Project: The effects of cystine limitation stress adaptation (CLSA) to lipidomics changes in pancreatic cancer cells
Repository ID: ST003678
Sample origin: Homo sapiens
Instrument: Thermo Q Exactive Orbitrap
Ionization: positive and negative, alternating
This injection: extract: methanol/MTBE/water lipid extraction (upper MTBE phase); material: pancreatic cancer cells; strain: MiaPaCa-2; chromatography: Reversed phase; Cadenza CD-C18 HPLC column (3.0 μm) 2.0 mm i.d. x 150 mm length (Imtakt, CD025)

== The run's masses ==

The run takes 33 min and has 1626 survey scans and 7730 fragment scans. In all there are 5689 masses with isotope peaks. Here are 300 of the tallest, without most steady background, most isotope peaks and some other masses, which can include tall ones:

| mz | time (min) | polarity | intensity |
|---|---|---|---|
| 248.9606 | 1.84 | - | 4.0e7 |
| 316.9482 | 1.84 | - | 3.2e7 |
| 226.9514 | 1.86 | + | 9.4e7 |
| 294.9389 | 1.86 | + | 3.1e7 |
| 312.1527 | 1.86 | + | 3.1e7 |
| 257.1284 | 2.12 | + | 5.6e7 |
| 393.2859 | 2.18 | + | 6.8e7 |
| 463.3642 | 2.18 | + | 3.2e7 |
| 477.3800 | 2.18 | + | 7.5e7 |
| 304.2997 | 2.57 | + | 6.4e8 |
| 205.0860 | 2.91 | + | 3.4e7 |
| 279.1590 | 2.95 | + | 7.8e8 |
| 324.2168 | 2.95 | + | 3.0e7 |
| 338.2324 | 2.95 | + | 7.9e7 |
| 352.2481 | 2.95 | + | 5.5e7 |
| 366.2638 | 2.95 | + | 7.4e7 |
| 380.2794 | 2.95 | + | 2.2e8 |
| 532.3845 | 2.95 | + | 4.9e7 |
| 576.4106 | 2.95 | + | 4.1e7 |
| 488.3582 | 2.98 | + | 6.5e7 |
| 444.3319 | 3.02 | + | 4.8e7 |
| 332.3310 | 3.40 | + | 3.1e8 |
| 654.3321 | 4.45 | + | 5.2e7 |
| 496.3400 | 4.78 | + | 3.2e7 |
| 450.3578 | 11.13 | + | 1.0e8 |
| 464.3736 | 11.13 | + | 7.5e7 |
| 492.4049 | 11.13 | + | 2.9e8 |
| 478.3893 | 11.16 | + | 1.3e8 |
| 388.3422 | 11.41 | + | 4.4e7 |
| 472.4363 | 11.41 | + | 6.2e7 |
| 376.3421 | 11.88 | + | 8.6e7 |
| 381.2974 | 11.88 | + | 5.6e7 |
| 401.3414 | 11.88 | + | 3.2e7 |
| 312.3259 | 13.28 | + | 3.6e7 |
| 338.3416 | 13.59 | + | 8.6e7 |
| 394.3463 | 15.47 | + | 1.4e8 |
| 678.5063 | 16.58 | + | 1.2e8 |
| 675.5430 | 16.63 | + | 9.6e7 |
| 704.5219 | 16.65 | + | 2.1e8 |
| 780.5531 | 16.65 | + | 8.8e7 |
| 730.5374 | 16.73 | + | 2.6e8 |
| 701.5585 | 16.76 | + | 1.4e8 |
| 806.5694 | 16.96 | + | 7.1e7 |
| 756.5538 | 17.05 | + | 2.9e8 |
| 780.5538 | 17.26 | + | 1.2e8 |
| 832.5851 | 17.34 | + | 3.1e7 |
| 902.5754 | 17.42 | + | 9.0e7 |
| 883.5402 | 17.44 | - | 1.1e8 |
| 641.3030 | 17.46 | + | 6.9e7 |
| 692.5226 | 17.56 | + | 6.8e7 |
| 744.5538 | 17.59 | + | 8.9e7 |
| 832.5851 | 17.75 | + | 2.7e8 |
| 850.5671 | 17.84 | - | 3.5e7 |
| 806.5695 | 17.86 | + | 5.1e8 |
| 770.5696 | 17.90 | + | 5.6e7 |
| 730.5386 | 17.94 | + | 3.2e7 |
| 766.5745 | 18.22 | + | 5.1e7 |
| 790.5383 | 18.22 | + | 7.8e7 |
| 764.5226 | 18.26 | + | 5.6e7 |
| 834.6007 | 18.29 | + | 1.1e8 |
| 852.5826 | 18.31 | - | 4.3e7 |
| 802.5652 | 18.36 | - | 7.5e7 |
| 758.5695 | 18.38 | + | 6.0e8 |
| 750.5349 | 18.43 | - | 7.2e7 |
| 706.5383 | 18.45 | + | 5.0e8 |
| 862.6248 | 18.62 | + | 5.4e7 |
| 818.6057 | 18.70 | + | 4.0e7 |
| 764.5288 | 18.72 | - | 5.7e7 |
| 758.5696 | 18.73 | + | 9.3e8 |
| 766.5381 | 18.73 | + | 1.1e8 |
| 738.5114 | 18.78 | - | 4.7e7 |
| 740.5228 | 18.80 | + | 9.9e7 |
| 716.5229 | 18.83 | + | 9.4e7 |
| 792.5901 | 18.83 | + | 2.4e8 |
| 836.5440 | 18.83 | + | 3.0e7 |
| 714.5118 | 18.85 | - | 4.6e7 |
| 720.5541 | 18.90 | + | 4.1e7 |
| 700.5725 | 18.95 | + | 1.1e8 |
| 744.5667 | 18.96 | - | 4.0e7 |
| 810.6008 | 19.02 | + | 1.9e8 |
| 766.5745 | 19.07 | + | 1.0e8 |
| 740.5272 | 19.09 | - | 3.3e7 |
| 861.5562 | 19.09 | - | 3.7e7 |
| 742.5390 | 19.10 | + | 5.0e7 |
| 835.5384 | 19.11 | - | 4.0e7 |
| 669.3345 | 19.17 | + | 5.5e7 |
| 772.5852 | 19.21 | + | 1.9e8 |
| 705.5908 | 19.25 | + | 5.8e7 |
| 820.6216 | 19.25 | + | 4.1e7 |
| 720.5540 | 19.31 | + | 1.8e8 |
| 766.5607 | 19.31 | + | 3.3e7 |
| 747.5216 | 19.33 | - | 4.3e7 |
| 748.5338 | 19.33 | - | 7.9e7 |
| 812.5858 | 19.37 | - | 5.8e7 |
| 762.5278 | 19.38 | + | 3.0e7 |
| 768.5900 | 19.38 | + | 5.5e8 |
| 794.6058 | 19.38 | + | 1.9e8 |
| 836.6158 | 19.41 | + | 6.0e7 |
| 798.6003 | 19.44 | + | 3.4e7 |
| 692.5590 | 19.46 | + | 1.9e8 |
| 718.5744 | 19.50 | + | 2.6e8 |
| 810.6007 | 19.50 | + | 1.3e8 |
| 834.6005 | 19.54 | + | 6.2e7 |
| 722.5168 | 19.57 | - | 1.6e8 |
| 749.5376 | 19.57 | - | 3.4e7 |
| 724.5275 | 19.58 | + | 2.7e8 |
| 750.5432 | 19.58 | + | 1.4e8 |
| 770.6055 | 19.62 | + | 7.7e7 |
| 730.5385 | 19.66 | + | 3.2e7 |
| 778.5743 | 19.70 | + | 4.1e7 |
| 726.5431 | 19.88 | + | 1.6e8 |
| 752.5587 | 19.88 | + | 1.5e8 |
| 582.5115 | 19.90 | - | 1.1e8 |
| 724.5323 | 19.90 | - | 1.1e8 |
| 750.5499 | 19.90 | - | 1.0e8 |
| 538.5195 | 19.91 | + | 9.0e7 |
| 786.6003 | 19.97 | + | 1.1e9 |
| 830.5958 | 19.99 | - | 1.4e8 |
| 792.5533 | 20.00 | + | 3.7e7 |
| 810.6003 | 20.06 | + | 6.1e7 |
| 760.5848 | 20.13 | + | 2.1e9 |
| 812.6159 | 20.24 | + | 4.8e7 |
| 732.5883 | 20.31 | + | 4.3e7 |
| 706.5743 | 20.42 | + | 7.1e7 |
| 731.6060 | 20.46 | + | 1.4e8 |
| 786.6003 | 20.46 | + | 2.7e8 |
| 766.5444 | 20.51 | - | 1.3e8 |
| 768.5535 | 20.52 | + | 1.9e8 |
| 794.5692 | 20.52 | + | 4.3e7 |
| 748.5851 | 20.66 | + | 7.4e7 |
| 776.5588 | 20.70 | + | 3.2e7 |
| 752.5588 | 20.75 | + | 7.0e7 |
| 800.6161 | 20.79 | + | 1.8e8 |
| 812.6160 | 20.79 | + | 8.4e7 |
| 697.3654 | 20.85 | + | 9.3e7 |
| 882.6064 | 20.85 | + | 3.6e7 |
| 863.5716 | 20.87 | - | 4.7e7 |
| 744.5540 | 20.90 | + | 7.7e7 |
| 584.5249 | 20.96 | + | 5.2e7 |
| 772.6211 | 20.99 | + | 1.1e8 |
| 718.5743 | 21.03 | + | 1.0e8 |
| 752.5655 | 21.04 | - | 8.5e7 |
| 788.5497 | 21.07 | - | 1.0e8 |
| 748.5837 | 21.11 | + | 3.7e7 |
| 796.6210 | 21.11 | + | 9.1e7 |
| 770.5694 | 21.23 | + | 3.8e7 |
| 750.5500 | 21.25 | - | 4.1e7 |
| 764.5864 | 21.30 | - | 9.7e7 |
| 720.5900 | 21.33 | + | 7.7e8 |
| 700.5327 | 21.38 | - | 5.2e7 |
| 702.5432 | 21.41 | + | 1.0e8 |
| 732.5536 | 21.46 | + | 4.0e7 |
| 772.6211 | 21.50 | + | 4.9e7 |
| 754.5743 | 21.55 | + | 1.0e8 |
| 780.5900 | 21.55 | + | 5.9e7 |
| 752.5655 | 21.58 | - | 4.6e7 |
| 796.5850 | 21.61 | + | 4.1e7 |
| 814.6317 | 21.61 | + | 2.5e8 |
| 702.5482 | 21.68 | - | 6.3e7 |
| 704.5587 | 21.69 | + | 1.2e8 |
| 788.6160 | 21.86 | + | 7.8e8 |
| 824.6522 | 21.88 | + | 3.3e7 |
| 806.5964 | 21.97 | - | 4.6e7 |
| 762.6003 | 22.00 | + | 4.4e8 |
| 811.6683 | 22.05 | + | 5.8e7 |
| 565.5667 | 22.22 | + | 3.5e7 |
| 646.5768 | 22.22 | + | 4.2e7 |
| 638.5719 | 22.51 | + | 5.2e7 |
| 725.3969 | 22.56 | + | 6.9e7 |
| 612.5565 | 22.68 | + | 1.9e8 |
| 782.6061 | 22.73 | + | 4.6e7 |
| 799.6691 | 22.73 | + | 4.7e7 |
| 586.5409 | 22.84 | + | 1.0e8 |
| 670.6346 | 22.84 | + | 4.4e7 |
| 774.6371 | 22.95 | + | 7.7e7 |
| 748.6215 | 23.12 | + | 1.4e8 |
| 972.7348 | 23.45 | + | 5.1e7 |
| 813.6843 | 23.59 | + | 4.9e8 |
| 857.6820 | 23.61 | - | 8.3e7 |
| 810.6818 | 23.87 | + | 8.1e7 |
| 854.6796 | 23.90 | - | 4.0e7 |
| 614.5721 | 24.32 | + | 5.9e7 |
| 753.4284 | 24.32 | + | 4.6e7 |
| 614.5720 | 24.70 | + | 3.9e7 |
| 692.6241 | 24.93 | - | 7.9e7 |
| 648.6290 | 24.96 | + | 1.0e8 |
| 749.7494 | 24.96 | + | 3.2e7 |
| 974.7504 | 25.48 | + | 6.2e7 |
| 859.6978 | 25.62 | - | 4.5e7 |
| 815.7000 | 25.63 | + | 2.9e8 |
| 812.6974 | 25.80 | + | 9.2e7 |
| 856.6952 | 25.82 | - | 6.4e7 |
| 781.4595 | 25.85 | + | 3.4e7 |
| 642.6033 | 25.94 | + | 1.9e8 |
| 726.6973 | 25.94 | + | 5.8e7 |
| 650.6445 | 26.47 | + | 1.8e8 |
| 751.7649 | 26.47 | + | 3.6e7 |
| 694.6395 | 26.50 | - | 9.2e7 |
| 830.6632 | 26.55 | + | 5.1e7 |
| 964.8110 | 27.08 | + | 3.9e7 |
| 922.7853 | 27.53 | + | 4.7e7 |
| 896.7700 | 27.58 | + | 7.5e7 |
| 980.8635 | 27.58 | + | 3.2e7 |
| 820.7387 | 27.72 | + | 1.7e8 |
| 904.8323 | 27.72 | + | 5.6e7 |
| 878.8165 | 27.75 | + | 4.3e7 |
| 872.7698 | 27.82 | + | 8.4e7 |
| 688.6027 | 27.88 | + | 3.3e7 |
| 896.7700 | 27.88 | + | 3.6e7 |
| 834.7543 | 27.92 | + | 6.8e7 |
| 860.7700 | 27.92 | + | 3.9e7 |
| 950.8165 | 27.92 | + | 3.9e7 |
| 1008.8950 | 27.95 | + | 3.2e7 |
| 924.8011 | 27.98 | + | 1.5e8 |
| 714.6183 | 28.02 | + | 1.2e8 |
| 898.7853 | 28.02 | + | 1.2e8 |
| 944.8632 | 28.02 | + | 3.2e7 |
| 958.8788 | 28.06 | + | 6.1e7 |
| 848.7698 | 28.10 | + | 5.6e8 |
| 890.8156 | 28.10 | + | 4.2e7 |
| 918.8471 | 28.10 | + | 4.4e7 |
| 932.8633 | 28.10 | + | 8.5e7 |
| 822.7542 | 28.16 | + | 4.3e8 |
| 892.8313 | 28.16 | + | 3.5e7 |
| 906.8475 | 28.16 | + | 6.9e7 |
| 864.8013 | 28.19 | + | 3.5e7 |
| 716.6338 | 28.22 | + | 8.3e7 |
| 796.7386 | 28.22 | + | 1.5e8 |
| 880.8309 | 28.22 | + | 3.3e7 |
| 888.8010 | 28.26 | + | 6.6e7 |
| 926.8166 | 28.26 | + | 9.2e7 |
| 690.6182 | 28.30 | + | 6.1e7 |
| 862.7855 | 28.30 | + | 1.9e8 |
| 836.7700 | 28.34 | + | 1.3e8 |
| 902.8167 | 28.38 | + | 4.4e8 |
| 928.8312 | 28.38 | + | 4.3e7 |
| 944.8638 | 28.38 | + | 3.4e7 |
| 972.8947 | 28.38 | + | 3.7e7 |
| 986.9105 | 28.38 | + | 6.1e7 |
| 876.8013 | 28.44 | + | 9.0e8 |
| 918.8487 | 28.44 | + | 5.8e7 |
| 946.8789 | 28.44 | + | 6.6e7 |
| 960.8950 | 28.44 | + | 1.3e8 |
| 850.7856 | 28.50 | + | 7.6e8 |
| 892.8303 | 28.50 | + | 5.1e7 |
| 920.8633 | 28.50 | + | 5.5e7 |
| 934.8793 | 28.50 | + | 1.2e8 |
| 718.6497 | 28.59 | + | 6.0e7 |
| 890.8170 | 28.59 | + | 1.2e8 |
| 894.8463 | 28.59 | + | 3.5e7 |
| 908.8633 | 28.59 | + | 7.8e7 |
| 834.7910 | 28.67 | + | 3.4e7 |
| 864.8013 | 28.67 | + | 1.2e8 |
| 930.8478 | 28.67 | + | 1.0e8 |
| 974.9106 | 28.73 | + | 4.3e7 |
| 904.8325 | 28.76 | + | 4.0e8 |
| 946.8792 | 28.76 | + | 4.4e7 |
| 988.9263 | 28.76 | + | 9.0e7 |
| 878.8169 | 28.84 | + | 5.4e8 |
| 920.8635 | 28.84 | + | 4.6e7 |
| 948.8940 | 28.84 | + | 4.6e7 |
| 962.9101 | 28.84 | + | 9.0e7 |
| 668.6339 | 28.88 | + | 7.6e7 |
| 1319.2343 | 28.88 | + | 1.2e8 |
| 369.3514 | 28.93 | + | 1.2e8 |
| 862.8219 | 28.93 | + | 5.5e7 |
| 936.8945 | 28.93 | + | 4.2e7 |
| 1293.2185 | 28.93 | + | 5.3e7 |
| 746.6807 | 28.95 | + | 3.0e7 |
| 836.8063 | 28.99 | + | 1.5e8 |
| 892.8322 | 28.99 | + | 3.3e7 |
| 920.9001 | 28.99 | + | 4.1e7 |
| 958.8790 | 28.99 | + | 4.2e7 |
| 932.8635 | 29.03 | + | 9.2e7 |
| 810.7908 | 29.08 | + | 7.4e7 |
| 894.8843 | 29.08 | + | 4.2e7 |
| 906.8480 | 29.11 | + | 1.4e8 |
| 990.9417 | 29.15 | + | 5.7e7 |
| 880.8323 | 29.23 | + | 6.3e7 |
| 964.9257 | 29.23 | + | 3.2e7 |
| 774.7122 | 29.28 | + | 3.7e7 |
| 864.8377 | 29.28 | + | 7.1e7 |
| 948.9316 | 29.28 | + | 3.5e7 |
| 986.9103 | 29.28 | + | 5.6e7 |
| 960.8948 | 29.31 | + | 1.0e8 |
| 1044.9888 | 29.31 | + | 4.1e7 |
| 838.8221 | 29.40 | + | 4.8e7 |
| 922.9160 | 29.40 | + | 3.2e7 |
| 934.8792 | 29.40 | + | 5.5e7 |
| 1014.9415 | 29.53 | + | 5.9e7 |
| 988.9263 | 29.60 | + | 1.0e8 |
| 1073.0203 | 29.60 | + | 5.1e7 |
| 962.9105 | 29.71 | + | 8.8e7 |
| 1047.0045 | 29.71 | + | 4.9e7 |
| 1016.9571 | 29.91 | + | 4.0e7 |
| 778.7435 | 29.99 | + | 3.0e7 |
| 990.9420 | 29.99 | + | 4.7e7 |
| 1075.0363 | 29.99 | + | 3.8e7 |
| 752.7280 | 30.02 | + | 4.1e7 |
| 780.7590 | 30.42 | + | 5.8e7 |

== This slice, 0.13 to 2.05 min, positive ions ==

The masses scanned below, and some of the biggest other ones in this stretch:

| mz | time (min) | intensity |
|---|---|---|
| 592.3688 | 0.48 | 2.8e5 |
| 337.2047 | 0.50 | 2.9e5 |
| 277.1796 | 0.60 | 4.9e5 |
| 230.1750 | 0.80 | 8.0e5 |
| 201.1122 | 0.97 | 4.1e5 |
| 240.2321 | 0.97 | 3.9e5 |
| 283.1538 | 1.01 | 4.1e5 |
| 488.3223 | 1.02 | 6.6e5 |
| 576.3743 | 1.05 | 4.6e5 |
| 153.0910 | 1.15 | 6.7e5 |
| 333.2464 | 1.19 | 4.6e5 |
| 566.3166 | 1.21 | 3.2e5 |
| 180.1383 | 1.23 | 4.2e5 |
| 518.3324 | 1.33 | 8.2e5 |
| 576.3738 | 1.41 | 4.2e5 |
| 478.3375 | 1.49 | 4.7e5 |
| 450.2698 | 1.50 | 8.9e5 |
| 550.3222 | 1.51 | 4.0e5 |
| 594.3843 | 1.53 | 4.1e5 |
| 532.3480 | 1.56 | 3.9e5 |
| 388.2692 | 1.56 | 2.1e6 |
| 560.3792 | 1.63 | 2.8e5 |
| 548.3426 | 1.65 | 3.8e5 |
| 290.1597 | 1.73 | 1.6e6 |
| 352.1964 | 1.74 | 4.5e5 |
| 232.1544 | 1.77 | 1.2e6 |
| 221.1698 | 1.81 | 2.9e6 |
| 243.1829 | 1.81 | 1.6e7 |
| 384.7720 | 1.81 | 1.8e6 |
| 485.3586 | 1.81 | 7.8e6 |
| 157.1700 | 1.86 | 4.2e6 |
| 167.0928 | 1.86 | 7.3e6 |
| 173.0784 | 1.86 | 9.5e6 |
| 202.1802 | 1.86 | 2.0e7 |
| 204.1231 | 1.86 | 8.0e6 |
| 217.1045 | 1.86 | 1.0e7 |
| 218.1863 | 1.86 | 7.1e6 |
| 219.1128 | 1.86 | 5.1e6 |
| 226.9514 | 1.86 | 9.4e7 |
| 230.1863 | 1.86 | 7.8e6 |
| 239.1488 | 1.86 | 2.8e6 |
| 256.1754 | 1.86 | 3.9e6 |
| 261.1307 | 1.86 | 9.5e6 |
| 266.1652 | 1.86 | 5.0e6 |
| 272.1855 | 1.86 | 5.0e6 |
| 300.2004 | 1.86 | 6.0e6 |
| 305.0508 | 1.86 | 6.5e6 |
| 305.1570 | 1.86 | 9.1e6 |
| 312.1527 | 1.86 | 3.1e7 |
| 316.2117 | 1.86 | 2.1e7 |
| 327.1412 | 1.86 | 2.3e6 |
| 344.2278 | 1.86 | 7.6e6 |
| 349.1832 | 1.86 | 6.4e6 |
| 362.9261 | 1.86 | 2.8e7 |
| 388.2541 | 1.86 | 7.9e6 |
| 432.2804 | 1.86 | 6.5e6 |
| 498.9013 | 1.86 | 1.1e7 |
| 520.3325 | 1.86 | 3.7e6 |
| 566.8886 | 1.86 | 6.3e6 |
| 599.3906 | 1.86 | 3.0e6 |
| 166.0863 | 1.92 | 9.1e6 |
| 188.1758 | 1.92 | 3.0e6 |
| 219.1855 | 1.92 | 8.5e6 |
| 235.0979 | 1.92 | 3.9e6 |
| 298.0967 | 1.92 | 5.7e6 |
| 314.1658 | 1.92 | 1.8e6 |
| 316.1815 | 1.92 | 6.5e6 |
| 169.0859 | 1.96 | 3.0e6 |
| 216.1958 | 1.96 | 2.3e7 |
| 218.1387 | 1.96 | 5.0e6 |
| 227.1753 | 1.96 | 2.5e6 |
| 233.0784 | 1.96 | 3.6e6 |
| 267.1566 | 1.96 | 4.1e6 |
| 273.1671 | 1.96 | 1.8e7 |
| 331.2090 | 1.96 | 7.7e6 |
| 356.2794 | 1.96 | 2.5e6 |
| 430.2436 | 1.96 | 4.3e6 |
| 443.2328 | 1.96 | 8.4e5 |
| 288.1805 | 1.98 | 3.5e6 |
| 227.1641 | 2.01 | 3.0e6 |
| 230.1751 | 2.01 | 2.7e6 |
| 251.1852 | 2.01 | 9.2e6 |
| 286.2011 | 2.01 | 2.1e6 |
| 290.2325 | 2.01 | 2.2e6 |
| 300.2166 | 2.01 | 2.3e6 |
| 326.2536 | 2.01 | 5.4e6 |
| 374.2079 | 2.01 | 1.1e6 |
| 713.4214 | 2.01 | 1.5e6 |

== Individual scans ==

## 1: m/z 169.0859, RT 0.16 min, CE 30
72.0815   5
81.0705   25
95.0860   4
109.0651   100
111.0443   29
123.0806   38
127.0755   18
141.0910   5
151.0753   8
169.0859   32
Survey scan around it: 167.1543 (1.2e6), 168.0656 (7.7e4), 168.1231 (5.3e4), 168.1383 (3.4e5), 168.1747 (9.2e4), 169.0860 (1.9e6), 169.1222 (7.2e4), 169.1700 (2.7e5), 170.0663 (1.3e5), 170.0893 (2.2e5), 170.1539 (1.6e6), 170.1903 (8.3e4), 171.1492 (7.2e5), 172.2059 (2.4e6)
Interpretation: Ion formula C9H13O3+; adduct and structure open.
Annotated peaks:
169.0859 = precursor
151.0753 = C9H11O2+
141.0910 = C8H13O2+
127.0755 = C7H11O2+
123.0806 = C8H11O+
111.0443 = C6H7O2+
109.0651 = C7H9O+
95.0860 = C7H11+
81.0705 = C6H9+

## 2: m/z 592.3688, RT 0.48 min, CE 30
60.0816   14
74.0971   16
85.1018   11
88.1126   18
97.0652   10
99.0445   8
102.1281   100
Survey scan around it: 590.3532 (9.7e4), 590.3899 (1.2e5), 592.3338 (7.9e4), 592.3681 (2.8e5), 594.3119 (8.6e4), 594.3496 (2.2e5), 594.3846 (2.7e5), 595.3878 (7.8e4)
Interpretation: Tentative formulas, best first: C29H54NO11+ 0.72. Under C29H54NO11+: fragments: 99.0445 C5H7O2+, 97.0652 C6H9O+, 85.1018 C6H13+.

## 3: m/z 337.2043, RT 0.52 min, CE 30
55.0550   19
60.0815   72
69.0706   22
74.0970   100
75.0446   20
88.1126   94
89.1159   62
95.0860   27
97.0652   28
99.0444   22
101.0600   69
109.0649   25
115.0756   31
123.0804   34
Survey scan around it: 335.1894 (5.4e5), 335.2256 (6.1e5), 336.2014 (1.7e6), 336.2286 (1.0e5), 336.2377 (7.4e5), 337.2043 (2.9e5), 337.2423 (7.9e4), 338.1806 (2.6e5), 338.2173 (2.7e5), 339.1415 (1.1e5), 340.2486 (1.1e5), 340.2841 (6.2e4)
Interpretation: Tentative formulas, best first: C19H30ClN2O+ 0.08. Small ions: 123.0804 C8H11O+, 115.0756 C6H11O2+, 109.0649 C7H9O+, 101.0600 C5H9O2+, 99.0444 C5H7O2+, 97.0652 C6H9O+, 95.0860 C7H11+, 88.1126 C5H14N+, 75.0446 C3H7O2+, 74.0970 C4H12N+, 69.0706 C5H9+, 60.0815 C3H10N+, 55.0550 C4H7+.

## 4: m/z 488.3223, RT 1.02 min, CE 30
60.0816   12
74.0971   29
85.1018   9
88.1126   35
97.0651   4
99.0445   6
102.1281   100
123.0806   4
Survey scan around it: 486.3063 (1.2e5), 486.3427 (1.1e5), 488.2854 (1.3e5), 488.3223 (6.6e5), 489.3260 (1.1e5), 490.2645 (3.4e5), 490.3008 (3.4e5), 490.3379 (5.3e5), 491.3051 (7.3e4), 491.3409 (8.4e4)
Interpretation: Tentative formulas, best first: C25H46NO8+ 0.80. Under C25H46NO8+: fragments: 123.0806 C8H11O+, 99.0445 C5H7O2+, 97.0651 C6H9O+, 85.1018 C6H13+.

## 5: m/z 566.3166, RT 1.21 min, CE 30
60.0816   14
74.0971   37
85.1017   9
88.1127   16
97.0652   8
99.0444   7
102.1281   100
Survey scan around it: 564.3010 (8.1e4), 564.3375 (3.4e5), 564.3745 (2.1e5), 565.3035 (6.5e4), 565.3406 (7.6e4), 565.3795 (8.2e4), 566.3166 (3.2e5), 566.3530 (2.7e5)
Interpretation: Tentative formulas, best first: C26H48NO12+ 0.77. Under C26H48NO12+: peaks explained: 99.0444 C5H7O2+, 97.0652 C6H9O+, 85.1017 C6H13+.

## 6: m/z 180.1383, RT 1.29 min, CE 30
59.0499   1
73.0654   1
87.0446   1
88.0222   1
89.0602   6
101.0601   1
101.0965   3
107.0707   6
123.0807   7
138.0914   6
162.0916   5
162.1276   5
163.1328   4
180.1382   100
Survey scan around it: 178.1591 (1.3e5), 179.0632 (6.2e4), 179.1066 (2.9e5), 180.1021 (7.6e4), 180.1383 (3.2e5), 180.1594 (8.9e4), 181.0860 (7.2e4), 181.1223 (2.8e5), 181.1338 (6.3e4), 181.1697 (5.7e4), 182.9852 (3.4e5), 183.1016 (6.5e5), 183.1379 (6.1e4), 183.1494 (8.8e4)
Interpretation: Best ion formula, uncertain: C11H18NO+.

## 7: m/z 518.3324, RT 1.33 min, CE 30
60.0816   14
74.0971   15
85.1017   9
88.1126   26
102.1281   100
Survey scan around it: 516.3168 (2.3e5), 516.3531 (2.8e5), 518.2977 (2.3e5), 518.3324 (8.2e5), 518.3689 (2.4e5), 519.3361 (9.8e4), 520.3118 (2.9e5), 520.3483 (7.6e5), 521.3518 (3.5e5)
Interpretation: Tentative formulas, best first: C26H48NO9+ 0.89. Small ions: 102.1281 C6H16N+, 88.1126 C5H14N+, 85.1017 C6H13+, 74.0971 C4H12N+, 60.0816 C3H10N+.

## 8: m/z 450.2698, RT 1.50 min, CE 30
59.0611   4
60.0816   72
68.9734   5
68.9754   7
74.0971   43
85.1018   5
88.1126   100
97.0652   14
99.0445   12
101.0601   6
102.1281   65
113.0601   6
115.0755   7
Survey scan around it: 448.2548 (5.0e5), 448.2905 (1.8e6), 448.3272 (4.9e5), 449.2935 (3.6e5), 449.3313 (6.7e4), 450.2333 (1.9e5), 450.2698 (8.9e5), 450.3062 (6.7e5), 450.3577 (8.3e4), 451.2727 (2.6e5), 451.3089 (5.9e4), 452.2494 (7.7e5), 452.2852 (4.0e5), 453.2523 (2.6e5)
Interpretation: Tentative formulas, best first: C21H40NO9+ 0.85. Under C21H40NO9+: fragment formulas: 115.0755 C6H11O2+, 113.0601 C6H9O2+, 101.0601 C5H9O2+, 99.0445 C5H7O2+, 97.0652 C6H9O+, 85.1018 C6H13+. The spectrum may be mixed.

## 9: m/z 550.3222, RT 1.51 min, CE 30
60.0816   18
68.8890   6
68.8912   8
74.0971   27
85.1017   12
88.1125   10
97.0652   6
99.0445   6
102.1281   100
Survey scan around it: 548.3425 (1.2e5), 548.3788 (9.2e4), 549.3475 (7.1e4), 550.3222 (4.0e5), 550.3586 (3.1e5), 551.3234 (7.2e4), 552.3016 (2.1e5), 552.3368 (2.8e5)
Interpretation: Tentative formulas, best first: C26H48NO11+ 0.82. Under C26H48NO11+: fragment formulas: 99.0445 C5H7O2+, 97.0652 C6H9O+, 85.1017 C6H13+.

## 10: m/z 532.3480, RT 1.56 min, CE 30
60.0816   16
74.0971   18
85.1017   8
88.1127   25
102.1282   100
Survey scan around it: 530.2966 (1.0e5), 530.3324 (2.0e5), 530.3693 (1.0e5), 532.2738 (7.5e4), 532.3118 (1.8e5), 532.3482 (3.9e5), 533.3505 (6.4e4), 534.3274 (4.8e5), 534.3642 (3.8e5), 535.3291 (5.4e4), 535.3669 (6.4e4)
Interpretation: Tentative formulas, best first: C27H50NO9+ 0.83. Small ions: 102.1282 C6H16N+, 88.1127 C5H14N+, 85.1017 C6H13+, 74.0971 C4H12N+.

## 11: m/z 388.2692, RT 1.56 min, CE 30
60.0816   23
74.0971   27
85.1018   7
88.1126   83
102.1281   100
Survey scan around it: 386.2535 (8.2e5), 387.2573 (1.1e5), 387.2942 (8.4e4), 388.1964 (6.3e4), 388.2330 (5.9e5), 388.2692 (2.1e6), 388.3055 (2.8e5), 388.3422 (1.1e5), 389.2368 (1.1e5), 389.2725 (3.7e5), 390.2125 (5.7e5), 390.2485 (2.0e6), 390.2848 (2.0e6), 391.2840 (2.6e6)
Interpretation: Best ion formula, uncertain: C20H38NO6+.
Annotated peaks:
85.1018 = C6H13+

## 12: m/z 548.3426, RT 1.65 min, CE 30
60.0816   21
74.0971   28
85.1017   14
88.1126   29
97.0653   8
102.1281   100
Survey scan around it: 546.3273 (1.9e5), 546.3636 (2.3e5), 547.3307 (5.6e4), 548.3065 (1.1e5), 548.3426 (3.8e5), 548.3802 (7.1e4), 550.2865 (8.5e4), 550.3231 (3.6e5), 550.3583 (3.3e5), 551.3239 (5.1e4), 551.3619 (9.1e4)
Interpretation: Tentative formulas, best first: C27H50NO10+ 0.71. Under C27H50NO10+: fragment formulas: 97.0653 C6H9O+, 85.1017 C6H13+.

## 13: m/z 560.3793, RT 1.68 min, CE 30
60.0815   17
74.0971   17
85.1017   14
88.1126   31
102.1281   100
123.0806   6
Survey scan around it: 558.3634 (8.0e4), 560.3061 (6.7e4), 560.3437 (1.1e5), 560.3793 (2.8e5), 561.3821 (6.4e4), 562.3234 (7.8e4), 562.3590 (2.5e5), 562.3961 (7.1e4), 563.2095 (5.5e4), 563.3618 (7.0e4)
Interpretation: Tentative formulas, best first: C29H54NO9+ 0.87. Under C29H54NO9+: assigned product ions: 123.0806 C8H11O+, 102.1281 C6H16N+, 88.1126 C5H14N+, 85.1017 C6H13+, 74.0971 C4H12N+, 60.0815 C3H10N+.

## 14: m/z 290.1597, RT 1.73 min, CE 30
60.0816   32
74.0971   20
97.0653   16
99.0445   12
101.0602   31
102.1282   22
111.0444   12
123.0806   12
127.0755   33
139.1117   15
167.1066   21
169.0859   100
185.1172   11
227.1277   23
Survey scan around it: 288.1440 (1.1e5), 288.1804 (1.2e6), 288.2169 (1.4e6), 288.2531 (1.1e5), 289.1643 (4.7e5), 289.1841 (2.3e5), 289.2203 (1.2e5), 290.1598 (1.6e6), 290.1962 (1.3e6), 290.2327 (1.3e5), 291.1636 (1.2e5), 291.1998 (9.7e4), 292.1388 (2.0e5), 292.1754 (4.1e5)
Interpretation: Ion formula C13H24NO6+; adduct and structure open.
Annotated peaks:
227.1277 = C12H19O4+
185.1172 = C10H17O3+
169.0859 = C9H13O3+
167.1066 = C10H15O2+
139.1117 = C9H15O+
127.0755 = C7H11O2+
123.0806 = C8H11O+
111.0444 = C6H7O2+
101.0602 = C5H9O2+
99.0445 = C5H7O2+
97.0653 = C6H9O+

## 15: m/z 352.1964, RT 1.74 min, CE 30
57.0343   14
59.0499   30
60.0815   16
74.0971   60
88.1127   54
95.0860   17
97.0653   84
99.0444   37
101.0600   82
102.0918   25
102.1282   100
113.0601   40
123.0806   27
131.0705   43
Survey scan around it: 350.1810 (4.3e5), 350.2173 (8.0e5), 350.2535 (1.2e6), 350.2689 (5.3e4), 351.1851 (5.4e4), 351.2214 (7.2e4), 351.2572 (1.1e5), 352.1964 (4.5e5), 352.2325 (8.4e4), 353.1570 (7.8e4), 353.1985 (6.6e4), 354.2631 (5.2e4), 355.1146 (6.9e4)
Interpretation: Best ion formula, uncertain: C15H30NO8+.
Annotated peaks:
131.0705 = C6H11O3+
123.0806 = C8H11O+
113.0601 = C6H9O2+
101.0600 = C5H9O2+
99.0444 = C5H7O2+
97.0653 = C6H9O+
95.0860 = C7H11+
59.0499 = C3H7O+
57.0343 = C3H5O+

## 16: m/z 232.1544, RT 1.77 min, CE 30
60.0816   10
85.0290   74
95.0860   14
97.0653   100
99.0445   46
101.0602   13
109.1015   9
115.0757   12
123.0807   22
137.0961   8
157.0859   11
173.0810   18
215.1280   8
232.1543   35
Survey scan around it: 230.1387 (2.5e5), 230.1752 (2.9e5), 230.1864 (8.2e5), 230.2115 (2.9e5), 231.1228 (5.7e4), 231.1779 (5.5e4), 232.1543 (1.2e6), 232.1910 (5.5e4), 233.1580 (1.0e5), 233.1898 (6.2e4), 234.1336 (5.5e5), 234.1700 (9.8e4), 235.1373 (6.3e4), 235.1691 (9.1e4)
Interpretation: [M+H]+ of CAR 4:0, C11H21NO4 (rule-based lipid annotation).
Annotated peaks:
232.1543 = precursor
215.1280 = C11H19O4+
173.0810 = C8H13O4+
157.0859 = C8H13O3+
137.0961 = C9H13O+
123.0807 = C8H11O+
115.0757 = C6H11O2+
109.1015 = C8H13+
101.0602 = C5H9O2+
99.0445 = C5H7O2+
97.0653 = C6H9O+
95.0860 = C7H11+
85.0290 = C4H5O2+
60.0816 = C3H10N+

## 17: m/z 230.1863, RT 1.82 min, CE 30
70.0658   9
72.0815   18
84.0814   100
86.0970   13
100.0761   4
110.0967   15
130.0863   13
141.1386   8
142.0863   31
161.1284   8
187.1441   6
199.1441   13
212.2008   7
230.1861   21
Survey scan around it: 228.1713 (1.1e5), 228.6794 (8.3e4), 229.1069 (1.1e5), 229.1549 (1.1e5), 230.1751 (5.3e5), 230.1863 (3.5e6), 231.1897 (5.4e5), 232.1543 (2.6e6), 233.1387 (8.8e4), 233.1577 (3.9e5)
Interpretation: Ion formula C11H24N3O2+; adduct and structure open.
Annotated peaks:
230.1861 = precursor
199.1441 = C10H19N2O2+
187.1441 = C9H19N2O2+
161.1284 = C7H17N2O2+
142.0863 = C7H12NO2+
141.1386 = C8H17N2+
130.0863 = C6H12NO2+
110.0967 = C7H12N+
100.0761 = C5H10NO+
86.0970 = C5H12N+
84.0814 = C5H10N+
72.0815 = C4H10N+
70.0658 = C4H8N+

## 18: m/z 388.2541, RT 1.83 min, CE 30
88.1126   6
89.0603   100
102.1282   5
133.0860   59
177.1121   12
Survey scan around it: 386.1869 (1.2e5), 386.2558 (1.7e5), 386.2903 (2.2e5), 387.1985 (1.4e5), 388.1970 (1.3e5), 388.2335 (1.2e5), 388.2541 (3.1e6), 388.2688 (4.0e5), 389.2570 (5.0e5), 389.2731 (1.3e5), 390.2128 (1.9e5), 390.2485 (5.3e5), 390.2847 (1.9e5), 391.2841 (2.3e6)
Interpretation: [M+NH4]+ of C16H34O9: Octaethylene glycol, OCCOCCOCCOCCOCCOCCOCCOCCO.
Chance of each structure for C16H34O9 [M+NH4]+:
Octaethylene glycol, OCCOCCOCCOCCOCCOCCOCCOCCO, p=0.91
not listed, p=0.09
Annotated peaks:
177.1121 = C8H17O4+ from *CCOCCOCCOCCO
133.0860 = C6H13O3+ from *CCOCCOCCO
89.0603 = C4H9O2+ from *CCOCCO

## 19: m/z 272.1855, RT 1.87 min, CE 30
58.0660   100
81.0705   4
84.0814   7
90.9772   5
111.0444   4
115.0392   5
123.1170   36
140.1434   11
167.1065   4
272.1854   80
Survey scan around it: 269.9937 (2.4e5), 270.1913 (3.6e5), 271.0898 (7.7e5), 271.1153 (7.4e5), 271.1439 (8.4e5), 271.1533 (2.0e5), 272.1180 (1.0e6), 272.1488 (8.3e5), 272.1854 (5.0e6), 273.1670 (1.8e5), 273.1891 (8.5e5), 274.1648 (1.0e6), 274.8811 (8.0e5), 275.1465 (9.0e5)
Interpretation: Ion C14H26NO4+, likely [M+H]+ of C14H25NO4; structure open. Class: Fatty Acyls.
Chance of each structure for C14H25NO4 [M+H]+:
COC(=O)CCC(=O)OC1CC(C)(C)NC(C)(C)C1, p=0.25
CC1(C)CC(OC(=O)CCCC(=O)O)CC(C)(C)N1, p=0.23
CC(CC(=O)OC1CC(C)(C)NC(C)(C)C1)C(=O)O, p=0.04
not listed, p=0.48
Annotated peaks:
272.1854 = precursor
167.1065 = C10H15O2+
140.1434 = C9H18N+
123.1170 = C9H15+
115.0392 = C5H7O3+
111.0444 = C6H7O2+
84.0814 = C5H10N+
81.0705 = C6H9+
58.0660 = C3H8N+

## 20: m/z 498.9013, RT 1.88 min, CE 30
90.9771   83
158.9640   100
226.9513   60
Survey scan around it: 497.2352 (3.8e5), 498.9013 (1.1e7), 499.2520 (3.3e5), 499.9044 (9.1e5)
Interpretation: Likely salt cluster ion.

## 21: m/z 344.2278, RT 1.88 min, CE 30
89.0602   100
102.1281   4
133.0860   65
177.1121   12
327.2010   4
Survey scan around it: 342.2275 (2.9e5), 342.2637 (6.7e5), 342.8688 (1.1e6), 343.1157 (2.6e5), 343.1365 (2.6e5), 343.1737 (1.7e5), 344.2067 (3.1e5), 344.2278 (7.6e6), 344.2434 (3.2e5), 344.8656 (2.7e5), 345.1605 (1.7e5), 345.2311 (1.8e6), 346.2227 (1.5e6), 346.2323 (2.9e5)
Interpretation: [M+NH4]+ of C14H30O8: heptaethylene glycol, OCCOCCOCCOCCOCCOCCOCCO.
Chance of each structure for C14H30O8 [M+NH4]+:
heptaethylene glycol, OCCOCCOCCOCCOCCOCCOCCO, p=0.95
not listed, p=0.05
Annotated peaks:
327.2010 = C14H31O8+
177.1121 = C8H17O4+ from *CCOCCOCCOCCO
133.0860 = C6H13O3+ from *CCOCCOCCO
89.0602 = C4H9O2+ from *CCOCCO

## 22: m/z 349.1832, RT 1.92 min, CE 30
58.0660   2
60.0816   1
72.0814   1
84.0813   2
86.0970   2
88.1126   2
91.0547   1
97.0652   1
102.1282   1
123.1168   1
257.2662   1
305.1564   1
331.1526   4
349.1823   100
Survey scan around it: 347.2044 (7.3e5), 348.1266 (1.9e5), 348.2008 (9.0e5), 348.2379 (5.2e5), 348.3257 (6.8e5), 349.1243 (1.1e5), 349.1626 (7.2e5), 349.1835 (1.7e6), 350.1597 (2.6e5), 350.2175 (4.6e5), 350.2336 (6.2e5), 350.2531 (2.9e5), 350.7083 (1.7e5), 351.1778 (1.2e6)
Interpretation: Elutes with scan 21, and together they fit one molecule, C14H30O8, as [M+NH4]+ there and [M+Na]+ here. Without that clue: Small ions: 123.1168 C9H15+, 102.1282 C6H16N+, 97.0652 C6H9O+, 91.0547 C7H7+, 88.1126 C5H14N+, 86.0970 C5H12N+, 84.0813 C5H10N+, 72.0814 C4H10N+, 60.0816 C3H10N+.

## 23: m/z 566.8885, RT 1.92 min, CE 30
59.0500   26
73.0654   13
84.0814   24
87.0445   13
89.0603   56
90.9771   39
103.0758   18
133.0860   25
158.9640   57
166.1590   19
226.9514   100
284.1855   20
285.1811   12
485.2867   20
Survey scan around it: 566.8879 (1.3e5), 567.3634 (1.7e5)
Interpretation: Small ions: 166.1590 C11H20N+, 133.0860 C6H13O3+, 103.0758 C5H11O2+, 89.0603 C4H9O2+, 87.0445 C4H7O2+, 84.0814 C5H10N+, 73.0654 C4H9O+. The spectrum may be mixed.

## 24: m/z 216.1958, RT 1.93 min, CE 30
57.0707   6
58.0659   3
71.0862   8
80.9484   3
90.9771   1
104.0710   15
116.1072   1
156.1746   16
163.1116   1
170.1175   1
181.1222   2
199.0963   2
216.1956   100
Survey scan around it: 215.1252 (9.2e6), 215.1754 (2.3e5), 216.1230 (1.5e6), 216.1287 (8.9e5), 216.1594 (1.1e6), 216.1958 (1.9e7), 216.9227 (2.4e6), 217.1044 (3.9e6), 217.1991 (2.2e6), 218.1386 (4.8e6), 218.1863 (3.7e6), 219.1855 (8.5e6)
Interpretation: Ion C12H26NO2+, likely [M+H]+ of C12H25NO2; structure open.
Chance of each structure for C12H25NO2 [M+H]+:
CCCCCC(CC)NC(CC)C(=O)O (in silico), p=0.07
2-(octan-2-ylamino)butanoic acid, CCCCCCC(C)NC(CC)C(=O)O, p=0.06
CCCCCC(CC)NC(C)(C)C(=O)O (in silico), p=0.04
methyl (2S)-2-(octan-2-ylamino)propanoate, CCCCCCC(C)NC(C)C(=O)OC, p=0.03
not listed, p=0.80
Annotated peaks:
216.1956 = precursor
156.1746 = C10H22N+
116.1072 = C6H14NO+
104.0710 = C4H10NO2+
71.0862 = C5H11+
58.0659 = C3H8N+
57.0707 = C4H9+

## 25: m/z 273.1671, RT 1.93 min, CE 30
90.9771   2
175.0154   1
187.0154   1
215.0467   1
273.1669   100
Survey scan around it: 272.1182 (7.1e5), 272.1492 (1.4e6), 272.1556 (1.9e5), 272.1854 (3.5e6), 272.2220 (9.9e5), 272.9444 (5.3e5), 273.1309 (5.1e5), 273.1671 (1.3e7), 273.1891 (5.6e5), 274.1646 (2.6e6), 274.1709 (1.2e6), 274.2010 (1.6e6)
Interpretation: Ion formula C12H26NaO5+; adduct and structure open. This ion alone may not settle the call.

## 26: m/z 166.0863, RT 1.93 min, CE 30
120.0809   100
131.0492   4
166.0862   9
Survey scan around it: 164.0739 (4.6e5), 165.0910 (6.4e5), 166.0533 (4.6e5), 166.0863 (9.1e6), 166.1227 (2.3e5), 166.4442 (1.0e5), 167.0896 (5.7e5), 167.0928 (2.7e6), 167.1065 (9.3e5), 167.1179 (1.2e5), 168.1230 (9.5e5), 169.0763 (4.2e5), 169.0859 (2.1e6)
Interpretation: C9H11NO2, seen as [M+H]+. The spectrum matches Phenylalanine, NC(Cc1ccccc1)C(=O)O (MSI level 2).
Annotated peaks:
166.0862 = precursor
131.0492 = C9H7O+
120.0809 = C8H10N+

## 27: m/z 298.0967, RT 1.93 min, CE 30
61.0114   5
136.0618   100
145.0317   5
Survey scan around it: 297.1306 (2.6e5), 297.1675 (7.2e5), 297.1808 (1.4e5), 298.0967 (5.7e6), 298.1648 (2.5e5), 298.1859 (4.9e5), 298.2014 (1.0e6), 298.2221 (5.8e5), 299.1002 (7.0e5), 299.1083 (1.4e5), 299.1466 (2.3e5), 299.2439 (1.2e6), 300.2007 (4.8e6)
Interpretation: [M+H]+ of 5'-methylthioadenosine (C11H15N5O3S); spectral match. OC1C(CSC)OC(n2cnc3c(N)ncnc32)C1O.
Annotated peaks:
145.0317 = C6H9O2S+
136.0618 = C5H6N5+ protonated adenine
61.0114 = C2H5S+

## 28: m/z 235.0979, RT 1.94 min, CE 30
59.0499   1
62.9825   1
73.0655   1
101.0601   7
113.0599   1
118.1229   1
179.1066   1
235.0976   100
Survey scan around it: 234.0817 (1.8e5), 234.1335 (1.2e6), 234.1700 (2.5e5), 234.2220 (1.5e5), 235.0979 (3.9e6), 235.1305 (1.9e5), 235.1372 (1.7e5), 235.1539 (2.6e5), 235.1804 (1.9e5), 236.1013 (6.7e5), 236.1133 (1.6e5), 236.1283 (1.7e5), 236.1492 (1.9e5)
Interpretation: Small ions: 118.1229 C6H16NO+, 113.0599 C6H9O2+, 101.0601 C5H9O2+, 73.0655 C4H9O+, 59.0499 C3H7O+.

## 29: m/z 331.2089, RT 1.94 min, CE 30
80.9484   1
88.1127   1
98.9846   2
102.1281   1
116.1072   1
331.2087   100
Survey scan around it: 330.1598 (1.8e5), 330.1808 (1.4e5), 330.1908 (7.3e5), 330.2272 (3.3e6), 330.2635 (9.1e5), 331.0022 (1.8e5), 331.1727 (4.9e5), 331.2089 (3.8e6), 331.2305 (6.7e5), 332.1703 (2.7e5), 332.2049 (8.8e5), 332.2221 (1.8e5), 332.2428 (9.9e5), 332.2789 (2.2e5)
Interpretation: Ion formula C15H32NaO6+; adduct and structure open. This ion alone may not settle the call.

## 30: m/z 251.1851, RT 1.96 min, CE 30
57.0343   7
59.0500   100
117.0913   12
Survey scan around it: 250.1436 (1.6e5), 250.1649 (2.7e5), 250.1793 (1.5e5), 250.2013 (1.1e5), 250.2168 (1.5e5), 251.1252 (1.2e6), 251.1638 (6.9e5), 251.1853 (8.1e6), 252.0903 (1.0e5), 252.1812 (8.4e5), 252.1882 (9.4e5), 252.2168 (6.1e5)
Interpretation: Tentatively Tetrapropylene glycol, CC(O)COC(C)COC(C)COC(C)CO or a related isomer (C12H26O5, [M+H]+). Class: Organooxygen compounds.
Chance of each structure for C12H26O5 [M+H]+:
Tetrapropylene glycol, CC(O)COC(C)COC(C)COC(C)CO, p=0.33
CC(O)COCC(C)OC(C)COCC(C)O, p=0.07
1-[2-[2-(2-hydroxypropoxy)propoxy]propoxy]propan-2-ol, CC(O)COCC(C)OCC(C)OCC(C)O, p=0.06
3-[3-[3-(3-hydroxypropoxy)propoxy]propoxy]propan-1-ol, OCCCOCCCOCCCOCCCO, p=0.04
not listed, p=0.50
Annotated peaks:
117.0913 = C6H13O2+
59.0500 = C3H7O+
57.0343 = C3H5O+

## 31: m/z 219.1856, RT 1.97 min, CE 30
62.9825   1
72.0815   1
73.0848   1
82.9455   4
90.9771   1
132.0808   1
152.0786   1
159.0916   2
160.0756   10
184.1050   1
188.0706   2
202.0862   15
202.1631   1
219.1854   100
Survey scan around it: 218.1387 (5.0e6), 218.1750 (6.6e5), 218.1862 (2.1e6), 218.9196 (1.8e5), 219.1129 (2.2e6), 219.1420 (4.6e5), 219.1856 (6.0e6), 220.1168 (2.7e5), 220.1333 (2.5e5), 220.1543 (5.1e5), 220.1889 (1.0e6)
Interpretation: Small ions: 132.0808 C9H10N+, 72.0815 C4H10N+.

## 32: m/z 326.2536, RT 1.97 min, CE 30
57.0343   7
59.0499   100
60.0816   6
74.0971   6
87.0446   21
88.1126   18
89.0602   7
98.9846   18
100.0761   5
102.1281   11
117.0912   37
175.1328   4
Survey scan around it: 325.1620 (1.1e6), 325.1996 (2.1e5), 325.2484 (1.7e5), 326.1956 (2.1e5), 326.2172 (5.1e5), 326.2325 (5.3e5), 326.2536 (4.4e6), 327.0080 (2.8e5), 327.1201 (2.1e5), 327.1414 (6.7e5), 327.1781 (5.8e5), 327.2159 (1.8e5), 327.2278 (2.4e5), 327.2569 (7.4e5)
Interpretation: [M+NH4]+ of C15H32O6; probably PPG (5), CC(O)COC(C)COC(C)COC(C)COC(C)CO or a near isomer.
Chance of each structure for C15H32O6 [M+NH4]+:
PPG (5), CC(O)COC(C)COC(C)COC(C)COC(C)CO, p=0.40
OCCCOCCCOCCCOCCCOCCCO, p=0.13
not listed, p=0.47
Annotated peaks:
175.1328 = C9H19O3+
117.0912 = C6H13O2+
89.0602 = C4H9O2+
87.0446 = C4H7O2+
59.0499 = C3H7O+
57.0343 = C3H5O+

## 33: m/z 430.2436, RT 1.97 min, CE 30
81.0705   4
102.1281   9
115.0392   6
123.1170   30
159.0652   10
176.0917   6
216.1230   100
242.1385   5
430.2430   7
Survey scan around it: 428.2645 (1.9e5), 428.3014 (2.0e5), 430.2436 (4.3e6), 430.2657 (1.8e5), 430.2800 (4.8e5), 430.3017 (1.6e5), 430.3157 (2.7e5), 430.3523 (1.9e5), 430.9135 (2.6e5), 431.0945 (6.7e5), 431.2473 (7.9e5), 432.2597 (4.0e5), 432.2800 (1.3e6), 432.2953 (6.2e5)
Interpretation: [M+H]+ of C21H35NO8, probably COC(=O)CCC(=O)OCCN1C(C)(C)CC(OC(=O)CCC(=O)OC)CC1(C)C.
Chance of each structure for C21H35NO8 [M+H]+:
COC(=O)CCC(=O)OCCN1C(C)(C)CC(OC(=O)CCC(=O)OC)CC1(C)C, p=0.76
not listed, p=0.24
Annotated peaks:
430.2430 = precursor
242.1385 = C12H20NO4+
216.1230 = C10H18NO4+
176.0917 = C7H14NO4+
159.0652 = C7H11O4+ from *CCOC(=O)CCC(=O)OC
123.1170 = C9H15+
115.0392 = C5H7O3+ from *C(=O)CCC(=O)OC
102.1281 = C6H16N+
81.0705 = C6H9+

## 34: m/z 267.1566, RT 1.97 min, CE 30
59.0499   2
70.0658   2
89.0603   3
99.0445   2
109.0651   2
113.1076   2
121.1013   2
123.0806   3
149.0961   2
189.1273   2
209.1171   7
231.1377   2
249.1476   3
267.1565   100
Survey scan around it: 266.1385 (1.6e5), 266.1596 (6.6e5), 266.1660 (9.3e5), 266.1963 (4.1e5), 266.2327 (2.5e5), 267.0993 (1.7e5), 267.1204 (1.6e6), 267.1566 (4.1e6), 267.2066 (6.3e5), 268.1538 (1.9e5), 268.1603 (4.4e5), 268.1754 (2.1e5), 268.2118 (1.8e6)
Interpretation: Small ions: 113.1076 C6H13N2+, 99.0445 C5H7O2+, 89.0603 C4H9O2+, 70.0658 C4H8N+, 59.0499 C3H7O+.

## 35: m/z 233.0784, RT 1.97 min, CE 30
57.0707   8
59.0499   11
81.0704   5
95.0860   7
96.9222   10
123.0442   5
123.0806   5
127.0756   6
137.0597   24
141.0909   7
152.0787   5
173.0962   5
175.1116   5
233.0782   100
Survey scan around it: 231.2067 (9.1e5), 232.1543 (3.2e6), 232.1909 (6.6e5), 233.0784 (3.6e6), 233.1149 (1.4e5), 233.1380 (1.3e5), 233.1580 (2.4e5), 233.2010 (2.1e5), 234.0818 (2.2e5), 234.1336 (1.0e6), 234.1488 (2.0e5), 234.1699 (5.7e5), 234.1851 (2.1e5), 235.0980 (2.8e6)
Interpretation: Ion C11H14NaO4+, likely [M+Na]+ of C11H14O4; structure open.
Annotated peaks:
233.0782 = precursor
141.0909 = C8H13O2+
137.0597 = C8H9O2+
127.0756 = C7H11O2+
123.0806 = C8H11O+
123.0442 = C7H7O2+
95.0860 = C7H11+
81.0704 = C6H9+
59.0499 = C3H7O+
57.0707 = C4H9+

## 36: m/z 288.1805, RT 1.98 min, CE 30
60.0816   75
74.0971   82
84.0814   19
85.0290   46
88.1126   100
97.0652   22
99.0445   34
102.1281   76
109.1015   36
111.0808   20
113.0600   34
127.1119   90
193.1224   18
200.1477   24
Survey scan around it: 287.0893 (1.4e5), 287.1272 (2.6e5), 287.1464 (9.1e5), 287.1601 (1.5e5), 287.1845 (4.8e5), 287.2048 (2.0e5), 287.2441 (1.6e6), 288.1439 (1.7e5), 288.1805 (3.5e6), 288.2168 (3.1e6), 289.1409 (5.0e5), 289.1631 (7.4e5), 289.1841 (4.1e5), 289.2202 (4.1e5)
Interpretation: acylcarnitine; CAR 7:1;O; C14H25NO5; [M+H]+.
Annotated peaks:
193.1224 = C12H17O2+
127.1119 = C8H15O+
113.0600 = C6H9O2+
111.0808 = C7H11O+
109.1015 = C8H13+
102.1281 = C6H16N+
99.0445 = C5H7O2+
97.0652 = C6H9O+
88.1126 = C5H14N+
85.0290 = C4H5O2+
84.0814 = C5H10N+
74.0971 = C4H12N+
60.0816 = C3H10N+

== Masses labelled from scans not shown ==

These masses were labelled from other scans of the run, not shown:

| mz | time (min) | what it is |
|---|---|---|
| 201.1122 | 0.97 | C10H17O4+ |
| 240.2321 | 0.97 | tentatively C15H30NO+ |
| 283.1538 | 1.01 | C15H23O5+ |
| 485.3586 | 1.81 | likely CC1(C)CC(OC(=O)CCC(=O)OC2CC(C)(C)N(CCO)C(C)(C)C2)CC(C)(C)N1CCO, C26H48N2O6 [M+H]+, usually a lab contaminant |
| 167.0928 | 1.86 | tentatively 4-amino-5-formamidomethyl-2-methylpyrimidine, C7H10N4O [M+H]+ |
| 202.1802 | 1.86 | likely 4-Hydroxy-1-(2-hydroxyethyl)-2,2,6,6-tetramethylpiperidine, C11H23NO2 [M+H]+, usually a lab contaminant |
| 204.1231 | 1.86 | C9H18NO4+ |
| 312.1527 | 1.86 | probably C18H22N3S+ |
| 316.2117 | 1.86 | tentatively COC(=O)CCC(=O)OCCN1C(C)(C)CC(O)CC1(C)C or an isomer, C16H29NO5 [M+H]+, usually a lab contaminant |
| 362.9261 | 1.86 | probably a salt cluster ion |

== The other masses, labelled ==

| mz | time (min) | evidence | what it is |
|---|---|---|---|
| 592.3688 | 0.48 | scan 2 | unknown |
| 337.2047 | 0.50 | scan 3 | unknown |
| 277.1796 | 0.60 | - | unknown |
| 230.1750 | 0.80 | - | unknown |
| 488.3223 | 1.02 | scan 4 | unknown |
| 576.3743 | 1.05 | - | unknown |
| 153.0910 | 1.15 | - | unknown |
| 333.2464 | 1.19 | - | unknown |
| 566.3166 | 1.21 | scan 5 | unknown |
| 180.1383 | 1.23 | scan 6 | tentatively C11H18NO+ |
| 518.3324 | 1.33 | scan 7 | unknown |
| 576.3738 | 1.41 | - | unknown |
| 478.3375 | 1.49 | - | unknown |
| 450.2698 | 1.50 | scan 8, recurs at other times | unknown (perhaps background, or a peak's tail) |
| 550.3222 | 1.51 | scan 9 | unknown |
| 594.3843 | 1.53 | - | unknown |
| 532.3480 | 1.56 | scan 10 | unknown |
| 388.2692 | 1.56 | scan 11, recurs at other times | tentatively C20H38NO6+ (perhaps background, or a peak's tail) |
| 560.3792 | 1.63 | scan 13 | unknown |
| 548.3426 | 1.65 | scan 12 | unknown |
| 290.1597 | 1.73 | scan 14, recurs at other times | C13H24NO6+ (perhaps background, or a peak's tail) |
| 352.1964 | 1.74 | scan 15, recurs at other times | tentatively C15H30NO8+ (perhaps background, or a peak's tail) |
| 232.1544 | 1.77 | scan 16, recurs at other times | CAR 4:0, C11H21NO4 [M+H]+ (perhaps background, or a peak's tail) |
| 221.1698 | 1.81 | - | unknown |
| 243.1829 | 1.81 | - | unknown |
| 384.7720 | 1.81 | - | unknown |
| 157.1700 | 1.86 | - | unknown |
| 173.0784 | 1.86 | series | probably a PEG-type polymer or detergent, one of a series with steps of C2H4O |
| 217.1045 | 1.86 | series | probably a PEG-type polymer or detergent, one of a series with steps of C2H4O |
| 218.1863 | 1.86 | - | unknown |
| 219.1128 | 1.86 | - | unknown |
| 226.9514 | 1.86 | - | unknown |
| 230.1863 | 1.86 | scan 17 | C11H24N3O2+ |
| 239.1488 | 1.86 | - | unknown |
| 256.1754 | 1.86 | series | probably a PEG-type polymer or detergent, one of a series with steps of C2H4O |
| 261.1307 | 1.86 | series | probably a PEG-type polymer or detergent, one of a series with steps of C2H4O |
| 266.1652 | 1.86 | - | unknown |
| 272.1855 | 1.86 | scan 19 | probably C14H25NO4 [M+H]+ |
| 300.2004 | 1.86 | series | probably a PEG-type polymer or detergent, one of a series with steps of C2H4O |
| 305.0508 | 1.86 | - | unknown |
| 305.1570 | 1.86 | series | probably a PEG-type polymer or detergent, one of a series with steps of C2H4O |
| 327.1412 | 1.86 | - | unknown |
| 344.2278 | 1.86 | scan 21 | heptaethylene glycol, C14H30O8 [M+NH4]+, usually a lab contaminant |
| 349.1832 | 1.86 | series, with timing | probably [M+Na]+ of the molecule that gives 344.2278 (heptaethylene glycol), usually a lab contaminant |
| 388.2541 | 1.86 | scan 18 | Octaethylene glycol, C16H34O9 [M+NH4]+, usually a lab contaminant |
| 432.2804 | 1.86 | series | probably a PEG-type polymer or detergent, one of a series with steps of C2H4O |
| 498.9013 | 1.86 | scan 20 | probably a salt cluster ion |
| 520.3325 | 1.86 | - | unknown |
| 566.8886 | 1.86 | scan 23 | unknown |
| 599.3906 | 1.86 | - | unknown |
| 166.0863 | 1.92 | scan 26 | putatively Phenylalanine, C9H11NO2 [M+H]+ |
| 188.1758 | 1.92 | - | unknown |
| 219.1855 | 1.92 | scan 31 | unknown |
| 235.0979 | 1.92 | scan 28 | unknown |
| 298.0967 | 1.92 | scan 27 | putatively 5'-methylthioadenosine, C11H15N5O3S [M+H]+ |
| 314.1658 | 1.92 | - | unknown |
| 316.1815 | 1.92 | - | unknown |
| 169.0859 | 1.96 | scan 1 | C9H13O3+ |
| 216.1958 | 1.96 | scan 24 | probably C12H25NO2 [M+H]+ |
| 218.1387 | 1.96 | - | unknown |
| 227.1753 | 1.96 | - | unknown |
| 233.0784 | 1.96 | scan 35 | probably C11H14O4 [M+Na]+ |
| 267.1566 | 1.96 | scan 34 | unknown |
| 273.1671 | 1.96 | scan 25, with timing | probably [M+Na]+ of the molecule that gives 251.1852 (tentatively Tetrapropylene glycol or an isomer), usually a lab contaminant |
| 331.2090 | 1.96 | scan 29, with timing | probably [M+Na]+ of the molecule that gives 326.2536 (likely PPG (5) or an isomer), usually a lab contaminant |
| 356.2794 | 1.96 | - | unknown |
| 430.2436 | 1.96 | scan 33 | likely COC(=O)CCC(=O)OCCN1C(C)(C)CC(OC(=O)CCC(=O)OC)CC1(C)C, C21H35NO8 [M+H]+, usually a lab contaminant |
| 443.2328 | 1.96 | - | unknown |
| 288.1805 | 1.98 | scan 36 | CAR 7:1;O, C14H25NO5 [M+H]+ |
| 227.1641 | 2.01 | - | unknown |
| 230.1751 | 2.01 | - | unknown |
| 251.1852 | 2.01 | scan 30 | tentatively Tetrapropylene glycol or an isomer, C12H26O5 [M+H]+, usually a lab contaminant |
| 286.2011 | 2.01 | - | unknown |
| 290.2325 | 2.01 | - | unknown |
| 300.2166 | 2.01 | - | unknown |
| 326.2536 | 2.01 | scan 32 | likely PPG (5) or an isomer, C15H32O6 [M+NH4]+, usually a lab contaminant |
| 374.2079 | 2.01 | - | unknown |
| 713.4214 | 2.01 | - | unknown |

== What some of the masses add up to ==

- At 1.86 min, 2 masses probably come from one molecule, heptaethylene glycol (C14H30O8), usually a lab contaminant: 344.2278 [M+NH4]+ and 349.1832 [M+Na]+.
- At 2.01 min, 2 masses probably come from one molecule, likely PPG (5) or an isomer (C15H32O6), usually a lab contaminant: 326.2536 [M+NH4]+ and 331.2090 [M+Na]+.
- At 2.01 min, 2 masses probably come from one molecule, tentatively Tetrapropylene glycol or an isomer (C12H26O5), usually a lab contaminant: 251.1852 [M+H]+ and 273.1671 [M+Na]+.